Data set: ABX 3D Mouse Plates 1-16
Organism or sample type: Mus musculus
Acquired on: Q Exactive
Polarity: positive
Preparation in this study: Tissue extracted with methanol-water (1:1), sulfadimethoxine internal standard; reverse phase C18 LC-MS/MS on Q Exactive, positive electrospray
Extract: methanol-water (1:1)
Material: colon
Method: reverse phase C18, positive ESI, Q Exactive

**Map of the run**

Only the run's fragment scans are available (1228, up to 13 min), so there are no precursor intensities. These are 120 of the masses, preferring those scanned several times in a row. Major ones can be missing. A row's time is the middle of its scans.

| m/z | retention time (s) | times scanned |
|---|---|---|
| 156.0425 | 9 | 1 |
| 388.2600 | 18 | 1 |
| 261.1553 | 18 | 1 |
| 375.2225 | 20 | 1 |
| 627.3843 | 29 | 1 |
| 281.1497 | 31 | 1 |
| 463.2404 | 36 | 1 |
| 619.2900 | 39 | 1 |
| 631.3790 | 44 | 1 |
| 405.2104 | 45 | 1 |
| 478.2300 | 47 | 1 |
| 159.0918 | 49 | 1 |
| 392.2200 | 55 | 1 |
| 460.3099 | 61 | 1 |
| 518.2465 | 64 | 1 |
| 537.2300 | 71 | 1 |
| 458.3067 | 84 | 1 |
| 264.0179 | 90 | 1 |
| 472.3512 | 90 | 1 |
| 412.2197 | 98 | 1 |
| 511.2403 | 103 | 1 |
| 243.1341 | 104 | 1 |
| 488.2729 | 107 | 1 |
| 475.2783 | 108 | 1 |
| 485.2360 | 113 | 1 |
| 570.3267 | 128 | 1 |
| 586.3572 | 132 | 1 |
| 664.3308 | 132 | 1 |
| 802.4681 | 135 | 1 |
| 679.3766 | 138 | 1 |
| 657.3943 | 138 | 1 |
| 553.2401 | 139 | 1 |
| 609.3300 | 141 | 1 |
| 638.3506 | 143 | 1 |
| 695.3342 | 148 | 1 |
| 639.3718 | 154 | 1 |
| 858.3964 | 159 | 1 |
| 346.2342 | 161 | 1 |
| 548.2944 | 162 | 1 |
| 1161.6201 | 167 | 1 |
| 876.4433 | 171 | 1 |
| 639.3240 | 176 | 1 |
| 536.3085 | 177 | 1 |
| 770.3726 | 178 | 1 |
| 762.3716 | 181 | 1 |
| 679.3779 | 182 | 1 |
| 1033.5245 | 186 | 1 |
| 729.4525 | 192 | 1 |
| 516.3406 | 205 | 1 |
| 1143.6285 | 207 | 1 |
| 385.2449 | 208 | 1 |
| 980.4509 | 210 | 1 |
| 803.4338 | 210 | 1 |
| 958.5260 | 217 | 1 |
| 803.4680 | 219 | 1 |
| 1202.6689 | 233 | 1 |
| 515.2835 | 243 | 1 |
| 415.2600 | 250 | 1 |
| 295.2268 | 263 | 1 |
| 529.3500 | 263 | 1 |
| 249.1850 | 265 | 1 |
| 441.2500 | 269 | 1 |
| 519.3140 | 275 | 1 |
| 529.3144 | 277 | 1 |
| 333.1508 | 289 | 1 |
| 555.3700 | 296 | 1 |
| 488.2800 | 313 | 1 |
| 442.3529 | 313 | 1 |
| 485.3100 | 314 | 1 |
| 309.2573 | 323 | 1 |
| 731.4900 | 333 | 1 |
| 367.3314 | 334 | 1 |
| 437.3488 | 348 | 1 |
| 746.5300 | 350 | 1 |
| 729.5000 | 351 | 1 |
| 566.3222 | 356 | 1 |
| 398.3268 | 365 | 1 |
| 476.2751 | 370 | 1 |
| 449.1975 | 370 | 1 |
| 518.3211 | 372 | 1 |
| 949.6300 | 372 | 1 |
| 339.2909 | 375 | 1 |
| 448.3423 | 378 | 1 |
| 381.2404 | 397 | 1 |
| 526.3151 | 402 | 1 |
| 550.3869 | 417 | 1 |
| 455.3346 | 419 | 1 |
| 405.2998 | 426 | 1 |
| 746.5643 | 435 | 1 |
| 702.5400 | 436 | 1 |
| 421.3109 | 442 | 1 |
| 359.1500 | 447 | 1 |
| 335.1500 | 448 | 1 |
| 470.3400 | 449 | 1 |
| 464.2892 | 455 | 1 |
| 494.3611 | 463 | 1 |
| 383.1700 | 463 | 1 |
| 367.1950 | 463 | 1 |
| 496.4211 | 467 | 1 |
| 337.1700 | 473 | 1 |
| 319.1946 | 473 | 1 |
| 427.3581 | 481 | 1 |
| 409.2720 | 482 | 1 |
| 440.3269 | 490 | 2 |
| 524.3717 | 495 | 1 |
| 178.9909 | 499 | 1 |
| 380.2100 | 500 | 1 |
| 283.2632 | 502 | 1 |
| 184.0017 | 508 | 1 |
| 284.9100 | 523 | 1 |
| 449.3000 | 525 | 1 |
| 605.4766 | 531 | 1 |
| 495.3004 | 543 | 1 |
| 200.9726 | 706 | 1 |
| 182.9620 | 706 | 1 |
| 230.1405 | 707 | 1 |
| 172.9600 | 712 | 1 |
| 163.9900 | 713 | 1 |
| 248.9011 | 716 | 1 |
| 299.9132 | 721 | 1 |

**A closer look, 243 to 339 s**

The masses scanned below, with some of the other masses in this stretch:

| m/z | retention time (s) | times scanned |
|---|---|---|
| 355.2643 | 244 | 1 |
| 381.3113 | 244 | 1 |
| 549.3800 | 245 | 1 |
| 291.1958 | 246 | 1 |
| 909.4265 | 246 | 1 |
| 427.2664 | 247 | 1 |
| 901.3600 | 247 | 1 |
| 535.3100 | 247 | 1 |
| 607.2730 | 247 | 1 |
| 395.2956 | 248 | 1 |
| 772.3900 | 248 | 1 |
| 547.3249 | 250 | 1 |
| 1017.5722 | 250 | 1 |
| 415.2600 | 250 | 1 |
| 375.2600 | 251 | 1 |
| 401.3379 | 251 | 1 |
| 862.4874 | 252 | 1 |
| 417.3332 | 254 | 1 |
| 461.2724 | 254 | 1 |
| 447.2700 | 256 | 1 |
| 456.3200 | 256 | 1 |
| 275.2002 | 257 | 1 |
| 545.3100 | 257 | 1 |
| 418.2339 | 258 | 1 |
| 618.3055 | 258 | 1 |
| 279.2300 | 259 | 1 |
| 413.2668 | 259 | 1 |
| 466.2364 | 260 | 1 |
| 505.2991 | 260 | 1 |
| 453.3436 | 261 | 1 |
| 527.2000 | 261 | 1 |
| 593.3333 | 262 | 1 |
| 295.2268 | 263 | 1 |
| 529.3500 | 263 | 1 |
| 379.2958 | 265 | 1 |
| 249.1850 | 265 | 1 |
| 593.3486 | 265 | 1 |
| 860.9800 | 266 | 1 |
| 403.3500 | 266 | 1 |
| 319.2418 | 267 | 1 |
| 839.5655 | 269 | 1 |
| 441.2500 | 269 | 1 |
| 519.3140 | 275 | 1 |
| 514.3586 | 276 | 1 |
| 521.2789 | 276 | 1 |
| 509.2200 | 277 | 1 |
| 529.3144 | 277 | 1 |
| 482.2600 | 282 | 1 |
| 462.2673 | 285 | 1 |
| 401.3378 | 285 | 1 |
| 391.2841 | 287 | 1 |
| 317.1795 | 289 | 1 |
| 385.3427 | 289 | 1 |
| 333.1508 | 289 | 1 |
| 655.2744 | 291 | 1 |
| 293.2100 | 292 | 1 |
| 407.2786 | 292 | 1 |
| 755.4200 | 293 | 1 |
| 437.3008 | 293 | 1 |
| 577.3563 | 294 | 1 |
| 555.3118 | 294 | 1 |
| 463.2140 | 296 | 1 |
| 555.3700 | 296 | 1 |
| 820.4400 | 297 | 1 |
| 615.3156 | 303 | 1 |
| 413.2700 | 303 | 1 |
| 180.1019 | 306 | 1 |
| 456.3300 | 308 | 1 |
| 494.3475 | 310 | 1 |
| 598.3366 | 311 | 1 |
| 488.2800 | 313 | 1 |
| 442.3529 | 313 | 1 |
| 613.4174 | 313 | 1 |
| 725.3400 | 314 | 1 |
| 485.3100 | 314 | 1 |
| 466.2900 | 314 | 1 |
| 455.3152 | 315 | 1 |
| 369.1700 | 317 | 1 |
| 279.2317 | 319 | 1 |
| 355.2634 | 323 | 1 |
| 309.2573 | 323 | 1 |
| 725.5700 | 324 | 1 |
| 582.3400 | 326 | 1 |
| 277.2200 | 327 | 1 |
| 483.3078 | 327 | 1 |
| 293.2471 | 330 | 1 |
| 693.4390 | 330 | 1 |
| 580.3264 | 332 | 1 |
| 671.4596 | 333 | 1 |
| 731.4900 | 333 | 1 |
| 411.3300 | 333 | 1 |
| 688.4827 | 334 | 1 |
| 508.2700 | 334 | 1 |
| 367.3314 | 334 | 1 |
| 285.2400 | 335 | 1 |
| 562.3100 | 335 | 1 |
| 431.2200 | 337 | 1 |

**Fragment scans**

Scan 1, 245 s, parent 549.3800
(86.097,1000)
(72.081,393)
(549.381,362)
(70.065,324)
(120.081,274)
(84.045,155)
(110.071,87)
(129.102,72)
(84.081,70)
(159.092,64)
Ranked ion formulas (unconfirmed): C33H49N4O3+, score 0.19. Small ions: 159.092 C10H11N2+, 120.081 C8H10N+, 110.071 C5H8N3+, 86.097 C5H12N+, 84.081 C5H10N+, 84.045 C4H6NO+, 72.081 C4H10N+, 70.065 C4H8N+.

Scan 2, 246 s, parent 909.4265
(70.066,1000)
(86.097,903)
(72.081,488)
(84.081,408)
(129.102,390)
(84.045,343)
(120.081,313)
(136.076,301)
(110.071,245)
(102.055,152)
Small ions: 136.076 C8H10NO+, 120.081 C8H10N+, 110.071 C5H8N3+, 102.055 C4H8NO2+, 86.097 C5H12N+, 84.081 C5H10N+, 84.045 C4H6NO+, 72.081 C4H10N+, 70.066 C4H8N+.

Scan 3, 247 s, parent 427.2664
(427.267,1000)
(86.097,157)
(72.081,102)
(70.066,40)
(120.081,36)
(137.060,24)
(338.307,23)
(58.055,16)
Small ions: 120.081 C8H10N+, 86.097 C5H12N+, 72.081 C4H10N+, 70.066 C4H8N+.

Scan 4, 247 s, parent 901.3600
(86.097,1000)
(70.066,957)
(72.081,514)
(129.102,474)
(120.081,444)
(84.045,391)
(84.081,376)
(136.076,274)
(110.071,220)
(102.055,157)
Small ions: 136.076 C8H10NO+, 120.081 C8H10N+, 110.071 C5H8N3+, 102.055 C4H8NO2+, 86.097 C5H12N+, 84.081 C5H10N+, 84.045 C4H6NO+, 72.081 C4H10N+, 70.066 C4H8N+.

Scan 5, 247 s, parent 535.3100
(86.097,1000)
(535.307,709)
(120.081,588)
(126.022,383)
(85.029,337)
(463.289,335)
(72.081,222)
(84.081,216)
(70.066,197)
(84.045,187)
Small ions: 120.081 C8H10N+, 86.097 C5H12N+, 85.029 C4H5O2+, 84.081 C5H10N+, 84.045 C4H6NO+, 72.081 C4H10N+, 70.066 C4H8N+.

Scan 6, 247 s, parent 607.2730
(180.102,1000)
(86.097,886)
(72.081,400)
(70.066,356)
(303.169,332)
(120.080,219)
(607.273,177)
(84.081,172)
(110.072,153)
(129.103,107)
Tentative composition C30H40N4NaO8+. This ion alone may not settle the call.
Peaks: m/z 607.273 C30H40N4NaO8+ (precursor); m/z 303.169 C15H24N2NaO3+; m/z 180.102 C10H14NO2+; m/z 120.080 C8H10N+; m/z 110.072 C5H8N3+; m/z 86.097 C5H12N+; m/z 84.081 C5H10N+; m/z 72.081 C4H10N+; m/z 70.066 C4H8N+

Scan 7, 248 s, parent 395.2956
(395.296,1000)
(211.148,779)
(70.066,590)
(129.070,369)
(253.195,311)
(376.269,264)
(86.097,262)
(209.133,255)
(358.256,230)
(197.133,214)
Small ions: 129.070 C10H9+, 86.097 C5H12N+, 70.066 C4H8N+.

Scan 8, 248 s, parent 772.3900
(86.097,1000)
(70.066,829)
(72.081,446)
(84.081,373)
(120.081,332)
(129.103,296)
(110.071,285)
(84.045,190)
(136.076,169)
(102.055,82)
Tentative composition C34H58N7O11S+. This ion alone may not settle the call.
Peaks: m/z 136.076 C8H10NO+; m/z 120.081 C8H10N+; m/z 110.071 C5H8N3+; m/z 102.055 C4H8NO2+; m/z 86.097 C5H12N+; m/z 84.081 C5H10N+; m/z 84.045 C4H6NO+; m/z 72.081 C4H10N+; m/z 70.066 C4H8N+

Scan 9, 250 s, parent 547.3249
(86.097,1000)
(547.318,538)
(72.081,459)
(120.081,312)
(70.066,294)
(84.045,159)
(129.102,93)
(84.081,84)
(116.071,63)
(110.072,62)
Small ions: 120.081 C8H10N+, 116.071 C5H10NO2+, 110.072 C5H8N3+, 86.097 C5H12N+, 84.081 C5H10N+, 84.045 C4H6NO+, 72.081 C4H10N+, 70.066 C4H8N+.

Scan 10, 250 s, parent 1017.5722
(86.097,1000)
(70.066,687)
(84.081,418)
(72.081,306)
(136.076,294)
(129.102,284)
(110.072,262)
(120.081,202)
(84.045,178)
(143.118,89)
Small ions: 143.118 C7H15N2O+, 136.076 C8H10NO+, 120.081 C8H10N+, 86.097 C5H12N+, 84.081 C5H10N+, 84.045 C4H6NO+, 72.081 C4H10N+, 70.066 C4H8N+.

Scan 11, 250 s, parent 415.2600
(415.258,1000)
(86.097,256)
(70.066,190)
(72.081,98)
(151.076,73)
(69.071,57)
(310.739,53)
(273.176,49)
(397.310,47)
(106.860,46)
Small ions: 86.097 C5H12N+, 72.081 C4H10N+, 70.066 C4H8N+, 69.071 C5H9+.

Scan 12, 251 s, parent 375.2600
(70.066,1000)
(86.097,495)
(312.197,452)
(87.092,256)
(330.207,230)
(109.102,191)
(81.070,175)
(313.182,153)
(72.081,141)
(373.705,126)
Small ions: 109.102 C8H13+, 87.092 C4H11N2+, 86.097 C5H12N+, 81.070 C6H9+, 72.081 C4H10N+, 70.066 C4H8N+.

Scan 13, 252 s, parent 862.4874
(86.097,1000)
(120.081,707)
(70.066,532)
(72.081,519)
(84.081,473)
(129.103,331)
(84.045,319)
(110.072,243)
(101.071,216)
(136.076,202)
Small ions: 136.076 C8H10NO+, 120.081 C8H10N+, 110.072 C5H8N3+, 101.071 C4H9N2O+, 86.097 C5H12N+, 84.081 C5H10N+, 84.045 C4H6NO+, 72.081 C4H10N+, 70.066 C4H8N+.

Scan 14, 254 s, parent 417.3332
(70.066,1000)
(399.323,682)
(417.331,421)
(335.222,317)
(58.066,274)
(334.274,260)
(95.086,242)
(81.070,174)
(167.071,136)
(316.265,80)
Precursor loses H2O to 399.323. Small ions: 95.086 C7H11+, 81.070 C6H9+, 70.066 C4H8N+, 58.066 C3H8N+.

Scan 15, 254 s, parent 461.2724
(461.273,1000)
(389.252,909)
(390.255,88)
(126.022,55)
C21H42NaO9+; most likely C21H42O9 as [M+Na]+. No structure assigned. A better scan would help confirm this.
Peaks: m/z 461.273 C21H42NaO9+ (precursor); m/z 389.252 C18H38NaO7+ (C3H4O2 lost)
Candidates for C21H42O9 [M+Na]+, with the chance of each: CCCCCCOCCOCCOCCOCCOCCOCCOCCC(=O)O (0.35); CC(O)COC(C)COC(C)COC(C)COC(C)COC(C)COCCC(=O)O (0.15); none of these (0.50)

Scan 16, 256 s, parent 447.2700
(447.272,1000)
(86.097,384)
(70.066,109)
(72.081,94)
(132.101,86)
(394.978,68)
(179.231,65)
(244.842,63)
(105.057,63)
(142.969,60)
Small ions: 86.097 C5H12N+, 72.081 C4H10N+, 70.066 C4H8N+.

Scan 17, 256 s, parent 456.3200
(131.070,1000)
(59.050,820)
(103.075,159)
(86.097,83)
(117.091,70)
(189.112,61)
Small ions: 131.070 C6H11O3+, 117.091 C6H13O2+, 103.075 C5H11O2+, 86.097 C5H12N+, 59.050 C3H7O+.

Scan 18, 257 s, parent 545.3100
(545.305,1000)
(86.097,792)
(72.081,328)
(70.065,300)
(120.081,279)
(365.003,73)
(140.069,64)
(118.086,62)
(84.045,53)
Small ions: 120.081 C8H10N+, 86.097 C5H12N+, 84.045 C4H6NO+, 72.081 C4H10N+, 70.065 C4H8N+.

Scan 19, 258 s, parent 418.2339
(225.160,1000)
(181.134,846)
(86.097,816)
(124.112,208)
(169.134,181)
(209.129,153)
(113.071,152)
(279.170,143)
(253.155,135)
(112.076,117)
Ranked ion formulas (unconfirmed): C22H32N3O5+, score 0.68. Top candidate: [M+H]+ of C22H31N3O5. Under C22H32N3O5+: assigned product ions: 279.170 C15H23N2O3+, 253.155 C13H21N2O3+, 225.160 C12H21N2O2+, 209.129 C11H17N2O2+, 181.134 C10H17N2O+, 169.134 C9H17N2O+, 124.112 C8H14N+, 113.071 C5H9N2O+, 112.076 C6H10NO+, 86.097 C5H12N+.

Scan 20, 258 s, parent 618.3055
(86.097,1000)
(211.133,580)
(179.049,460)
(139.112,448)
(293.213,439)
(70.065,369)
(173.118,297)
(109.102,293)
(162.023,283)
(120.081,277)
C28H48N3O10S+; most likely C28H47N3O10S as [M+H]+. No structure assigned.
Peaks: m/z 211.133 C12H19O3+; m/z 173.118 C9H17O3+; m/z 162.023 C5H8NO3S+; m/z 139.112 C9H15O+; m/z 120.081 C8H10N+; m/z 109.102 C8H13+; m/z 86.097 C5H12N+; m/z 70.065 C4H8N+
Candidates for C28H47N3O10S [M+H]+, with the chance of each: CCCCCC(O)C(C=CC(=O)CCCCCCCC(=O)O)SCC(NC(=O)CCC(N)C(=O)O)C(=O)NCC(=O)O (in silico) (0.14); none of these (0.86)

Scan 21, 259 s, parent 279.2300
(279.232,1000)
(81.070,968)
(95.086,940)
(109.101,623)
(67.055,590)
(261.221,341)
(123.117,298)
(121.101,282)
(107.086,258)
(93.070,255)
Ranked ion formulas (unconfirmed): C16H32NaO2+, score 0.16. Small ions: 67.055 C5H7+.

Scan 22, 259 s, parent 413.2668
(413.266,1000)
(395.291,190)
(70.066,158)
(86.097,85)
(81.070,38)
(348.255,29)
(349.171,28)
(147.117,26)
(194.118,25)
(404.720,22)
Small ions: 147.117 C11H15+, 86.097 C5H12N+, 81.070 C6H9+, 70.066 C4H8N+.

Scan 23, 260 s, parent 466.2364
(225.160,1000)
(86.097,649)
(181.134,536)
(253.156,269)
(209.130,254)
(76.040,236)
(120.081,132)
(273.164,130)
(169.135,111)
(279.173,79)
Small ions: 169.135 C9H17N2O+, 120.081 C8H10N+, 86.097 C5H12N+, 76.040 C2H6NO2+.

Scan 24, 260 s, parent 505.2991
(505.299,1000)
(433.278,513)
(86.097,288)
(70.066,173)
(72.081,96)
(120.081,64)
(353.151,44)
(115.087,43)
Small ions: 120.081 C8H10N+, 115.087 C5H11N2O+, 86.097 C5H12N+, 72.081 C4H10N+, 70.066 C4H8N+.

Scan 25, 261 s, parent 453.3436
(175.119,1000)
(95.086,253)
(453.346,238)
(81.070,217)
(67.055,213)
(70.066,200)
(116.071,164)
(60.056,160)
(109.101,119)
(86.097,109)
Tentative composition C24H45N4O4+. This spectrum alone may not be enough to confirm it.
Peaks: m/z 453.346 C24H45N4O4+ (precursor); m/z 175.119 C6H15N4O2+; m/z 116.071 C5H10NO2+; m/z 109.101 C8H13+; m/z 95.086 C7H11+; m/z 86.097 C5H12N+; m/z 81.070 C6H9+; m/z 70.066 C4H8N+; m/z 67.055 C5H7+
Candidates for C12H22N2O2 [2M+H]+, with the chance of each: Cyclo(L-leucyl-leucyl), CC(C)CC1NC(=O)C(CC(C)C)NC1=O (0.07); cyclo(L-isoleucyl-isoleucyl), CCC(C)C1NC(=O)C(C(C)CC)NC1=O (0.03); none of these (0.90)

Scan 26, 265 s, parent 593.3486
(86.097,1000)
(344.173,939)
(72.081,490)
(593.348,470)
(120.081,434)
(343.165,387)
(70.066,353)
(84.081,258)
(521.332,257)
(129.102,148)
Small ions: 120.081 C8H10N+, 86.097 C5H12N+, 84.081 C5H10N+, 72.081 C4H10N+, 70.066 C4H8N+.

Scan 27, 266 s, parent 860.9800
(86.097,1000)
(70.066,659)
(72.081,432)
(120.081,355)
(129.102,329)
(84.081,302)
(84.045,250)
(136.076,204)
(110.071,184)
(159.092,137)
Small ions: 159.092 C10H11N2+, 136.076 C8H10NO+, 120.081 C8H10N+, 110.071 C5H8N3+, 86.097 C5H12N+, 84.081 C5H10N+, 84.045 C4H6NO+, 72.081 C4H10N+, 70.066 C4H8N+.

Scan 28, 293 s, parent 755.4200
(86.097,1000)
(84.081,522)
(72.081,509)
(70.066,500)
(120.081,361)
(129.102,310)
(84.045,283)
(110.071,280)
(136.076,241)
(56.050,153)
Small ions: 136.076 C8H10NO+, 120.081 C8H10N+, 110.071 C5H8N3+, 86.097 C5H12N+, 84.081 C5H10N+, 84.045 C4H6NO+, 72.081 C4H10N+, 70.066 C4H8N+, 56.050 C3H6N+.

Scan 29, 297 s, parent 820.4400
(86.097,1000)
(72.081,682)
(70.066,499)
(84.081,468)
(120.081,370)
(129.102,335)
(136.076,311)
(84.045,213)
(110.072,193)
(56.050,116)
Small ions: 136.076 C8H10NO+, 120.081 C8H10N+, 110.072 C5H8N3+, 86.097 C5H12N+, 84.081 C5H10N+, 84.045 C4H6NO+, 72.081 C4H10N+, 70.066 C4H8N+, 56.050 C3H6N+.

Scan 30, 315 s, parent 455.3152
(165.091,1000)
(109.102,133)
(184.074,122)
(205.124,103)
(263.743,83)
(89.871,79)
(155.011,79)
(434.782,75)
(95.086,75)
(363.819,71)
Tentative composition C29H43O4+. A better scan would help confirm this.
Peaks: m/z 165.091 C10H13O2+; m/z 109.102 C8H13+; m/z 95.086 C7H11+
Candidates, with the chance of each: 13'-carboxy-alpha-tocotrienol, CC(=CCCC(C)=CCCC1(C)CCc2c(C)c(O)c(C)c(C)c2O1)CCC=C(C)C(=O)O as [M+H]+ (0.23); COc1cc(C)c(OC)c(CC=C(C)CC(=O)CC2(C)CCCC2(C)C(=O)CCC(C)(C)O)c1 as [M+H-H2O]+ (0.08); none of these (0.69)

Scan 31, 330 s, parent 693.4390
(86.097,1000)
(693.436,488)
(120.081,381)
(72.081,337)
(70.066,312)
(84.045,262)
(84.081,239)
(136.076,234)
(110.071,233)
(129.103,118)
Small ions: 136.076 C8H10NO+, 120.081 C8H10N+, 110.071 C5H8N3+, 86.097 C5H12N+, 84.081 C5H10N+, 84.045 C4H6NO+, 72.081 C4H10N+, 70.066 C4H8N+.

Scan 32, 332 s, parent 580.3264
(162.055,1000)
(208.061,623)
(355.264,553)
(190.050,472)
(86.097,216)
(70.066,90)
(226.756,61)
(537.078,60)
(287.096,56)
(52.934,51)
Ranked ion formulas (unconfirmed): C34H46NO7+, score 0.48; C27H51NO10P+, score 0.17. Small ions: 86.097 C5H12N+, 70.066 C4H8N+.

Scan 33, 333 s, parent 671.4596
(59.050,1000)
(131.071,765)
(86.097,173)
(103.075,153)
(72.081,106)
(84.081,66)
Ranked ion formulas (unconfirmed): C34H63N4O9+, score 0.18. Small ions: 131.071 C6H11O3+, 103.075 C5H11O2+, 86.097 C5H12N+, 84.081 C5H10N+, 72.081 C4H10N+, 59.050 C3H7O+.

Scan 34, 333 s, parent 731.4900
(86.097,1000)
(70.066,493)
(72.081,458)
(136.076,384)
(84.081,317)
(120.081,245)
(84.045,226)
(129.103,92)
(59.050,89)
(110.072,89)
Small ions: 136.076 C8H10NO+, 120.081 C8H10N+, 110.072 C5H8N3+, 86.097 C5H12N+, 84.081 C5H10N+, 84.045 C4H6NO+, 72.081 C4H10N+, 70.066 C4H8N+, 59.050 C3H7O+.

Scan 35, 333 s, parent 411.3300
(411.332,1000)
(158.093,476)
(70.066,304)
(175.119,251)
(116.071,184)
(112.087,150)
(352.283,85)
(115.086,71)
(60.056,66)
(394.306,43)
Small ions: 158.093 C6H12N3O2+, 116.071 C5H10NO2+, 115.086 C5H11N2O+, 112.087 C5H10N3+, 70.066 C4H8N+.

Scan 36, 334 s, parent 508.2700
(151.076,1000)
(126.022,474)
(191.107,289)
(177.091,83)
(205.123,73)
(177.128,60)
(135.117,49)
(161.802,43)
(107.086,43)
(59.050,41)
Tentative composition C22H46KNO7P+. What was isolated is the M+2 isotope of that ion.

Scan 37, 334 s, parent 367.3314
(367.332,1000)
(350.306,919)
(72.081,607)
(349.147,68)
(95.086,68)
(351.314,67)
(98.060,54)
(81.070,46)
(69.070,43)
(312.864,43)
A weak lead: FA 18:2;O amide of putrescine, C22H42N2O2, [M+H]+.
Peaks: m/z 367.332 C22H43N2O2+ (precursor); m/z 350.306 C22H40NO2+ (NH3 lost); m/z 98.060 C5H8NO+; m/z 95.086 C7H11+; m/z 81.070 C6H9+; m/z 72.081 C4H10N+; m/z 69.070 C5H9+

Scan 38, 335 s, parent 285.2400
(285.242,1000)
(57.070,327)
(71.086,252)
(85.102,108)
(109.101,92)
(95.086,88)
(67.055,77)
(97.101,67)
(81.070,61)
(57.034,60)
Tentative composition C17H33O3+.
Peaks: m/z 285.242 C17H33O3+ (precursor); m/z 109.101 C8H13+ (C9H20O3 lost); m/z 97.101 C7H13+ (C10H20O3 lost); m/z 95.086 C7H11+ (C10H22O3 lost); m/z 85.102 C6H13+; m/z 81.070 C6H9+; m/z 71.086 C5H11+; m/z 67.055 C5H7+; m/z 57.070 C4H9+; m/z 57.034 C3H5O+

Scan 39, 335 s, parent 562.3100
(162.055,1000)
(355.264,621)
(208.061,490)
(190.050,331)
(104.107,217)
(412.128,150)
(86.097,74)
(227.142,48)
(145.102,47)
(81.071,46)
Small ions: 104.107 C5H14NO+, 86.097 C5H12N+.

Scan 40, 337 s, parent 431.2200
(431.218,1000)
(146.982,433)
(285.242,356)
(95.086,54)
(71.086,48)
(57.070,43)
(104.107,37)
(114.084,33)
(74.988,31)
Small ions: 104.107 C5H14NO+, 95.086 C7H11+, 71.086 C5H11+, 57.070 C4H9+.

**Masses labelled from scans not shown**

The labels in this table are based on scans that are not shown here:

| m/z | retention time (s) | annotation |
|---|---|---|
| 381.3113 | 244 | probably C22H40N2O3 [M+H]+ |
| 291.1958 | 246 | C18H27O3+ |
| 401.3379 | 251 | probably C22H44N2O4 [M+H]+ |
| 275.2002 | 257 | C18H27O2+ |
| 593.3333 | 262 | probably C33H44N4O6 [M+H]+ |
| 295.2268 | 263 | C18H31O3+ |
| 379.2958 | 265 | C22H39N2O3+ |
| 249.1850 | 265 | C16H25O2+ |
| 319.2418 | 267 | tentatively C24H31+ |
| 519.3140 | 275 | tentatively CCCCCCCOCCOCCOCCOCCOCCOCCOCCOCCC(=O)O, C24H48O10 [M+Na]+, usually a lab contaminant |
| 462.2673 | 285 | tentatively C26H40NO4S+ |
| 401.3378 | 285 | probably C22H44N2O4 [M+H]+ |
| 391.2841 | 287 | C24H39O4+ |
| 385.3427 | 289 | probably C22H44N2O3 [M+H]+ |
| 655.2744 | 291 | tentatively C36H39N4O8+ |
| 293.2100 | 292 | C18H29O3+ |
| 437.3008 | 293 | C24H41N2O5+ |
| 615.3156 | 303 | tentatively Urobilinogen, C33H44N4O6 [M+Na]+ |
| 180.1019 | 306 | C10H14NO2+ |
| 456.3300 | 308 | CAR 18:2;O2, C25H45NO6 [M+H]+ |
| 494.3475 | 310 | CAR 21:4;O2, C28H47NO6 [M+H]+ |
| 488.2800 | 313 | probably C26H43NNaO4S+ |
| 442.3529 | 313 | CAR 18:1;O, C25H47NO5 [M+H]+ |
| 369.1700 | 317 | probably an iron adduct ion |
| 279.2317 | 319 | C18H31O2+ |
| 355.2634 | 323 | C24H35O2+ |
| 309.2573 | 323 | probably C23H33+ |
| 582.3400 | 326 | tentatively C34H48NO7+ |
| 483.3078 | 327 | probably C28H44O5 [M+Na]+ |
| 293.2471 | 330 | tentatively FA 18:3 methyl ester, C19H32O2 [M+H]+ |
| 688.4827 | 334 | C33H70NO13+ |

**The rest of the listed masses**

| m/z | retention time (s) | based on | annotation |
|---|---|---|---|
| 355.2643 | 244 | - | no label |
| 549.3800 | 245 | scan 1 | no label |
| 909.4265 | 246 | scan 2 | no label |
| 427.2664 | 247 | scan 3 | no label |
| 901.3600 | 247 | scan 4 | no label |
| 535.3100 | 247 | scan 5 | no label |
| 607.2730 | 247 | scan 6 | tentatively C30H40N4NaO8+ |
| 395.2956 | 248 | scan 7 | no label |
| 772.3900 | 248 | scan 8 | tentatively C34H58N7O11S+ |
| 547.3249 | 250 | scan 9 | no label |
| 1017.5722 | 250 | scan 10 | no label |
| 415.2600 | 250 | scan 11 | no label |
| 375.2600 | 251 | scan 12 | no label |
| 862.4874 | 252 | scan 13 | no label |
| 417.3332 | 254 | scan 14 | no label |
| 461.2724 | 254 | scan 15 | probably C21H42O9 [M+Na]+ |
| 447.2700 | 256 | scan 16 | no label |
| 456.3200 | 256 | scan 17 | no label |
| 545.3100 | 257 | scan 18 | no label |
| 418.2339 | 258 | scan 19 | no label |
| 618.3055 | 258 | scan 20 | probably C28H47N3O10S [M+H]+ |
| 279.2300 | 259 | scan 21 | no label |
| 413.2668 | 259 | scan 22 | no label |
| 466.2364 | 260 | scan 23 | no label |
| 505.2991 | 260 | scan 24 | no label |
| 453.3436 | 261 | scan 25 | tentatively C24H45N4O4+ |
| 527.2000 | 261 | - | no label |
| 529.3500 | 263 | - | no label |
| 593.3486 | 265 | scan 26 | no label |
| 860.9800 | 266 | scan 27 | no label |
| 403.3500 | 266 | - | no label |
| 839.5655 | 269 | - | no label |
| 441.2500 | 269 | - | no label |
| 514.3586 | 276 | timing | probably [M+NH4]+ of the molecule that gives 519.3140 (tentatively CCCCCCCOCCOCCOCCOCCOCCOCCOCCOCCC(=O)O), usually a lab contaminant |
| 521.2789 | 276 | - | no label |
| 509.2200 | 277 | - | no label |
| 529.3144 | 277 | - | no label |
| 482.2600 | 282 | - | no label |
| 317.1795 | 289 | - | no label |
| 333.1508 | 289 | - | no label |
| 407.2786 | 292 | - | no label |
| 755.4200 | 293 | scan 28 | no label |
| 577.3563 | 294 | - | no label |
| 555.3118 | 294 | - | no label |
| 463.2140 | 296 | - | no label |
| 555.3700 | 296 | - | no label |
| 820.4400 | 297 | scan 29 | no label |
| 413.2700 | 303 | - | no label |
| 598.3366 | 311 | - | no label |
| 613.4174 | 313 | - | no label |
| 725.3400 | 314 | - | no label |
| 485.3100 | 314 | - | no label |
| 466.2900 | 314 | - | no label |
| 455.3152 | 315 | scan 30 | tentatively C29H43O4+ |
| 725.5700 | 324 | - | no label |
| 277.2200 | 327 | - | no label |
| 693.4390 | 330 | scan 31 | no label |
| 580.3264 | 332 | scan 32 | no label |
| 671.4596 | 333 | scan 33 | no label |
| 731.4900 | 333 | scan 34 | no label |
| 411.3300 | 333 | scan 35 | no label |
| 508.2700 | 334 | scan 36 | perhaps an isotope peak of C22H46KNO7P+ |
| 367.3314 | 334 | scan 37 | tentatively FA 18:2;O amide of putrescine, C22H42N2O2 [M+H]+ |
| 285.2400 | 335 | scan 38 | tentatively C17H33O3+ |
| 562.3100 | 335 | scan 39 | no label |
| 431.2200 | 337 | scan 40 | no label |

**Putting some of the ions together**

- At 275 s, 2 masses probably come from one molecule, tentatively CCCCCCCOCCOCCOCCOCCOCCOCCOCCOCCC(=O)O (C24H48O10), usually a lab contaminant: 519.3140 [M+Na]+ and 514.3586 [M+NH4]+.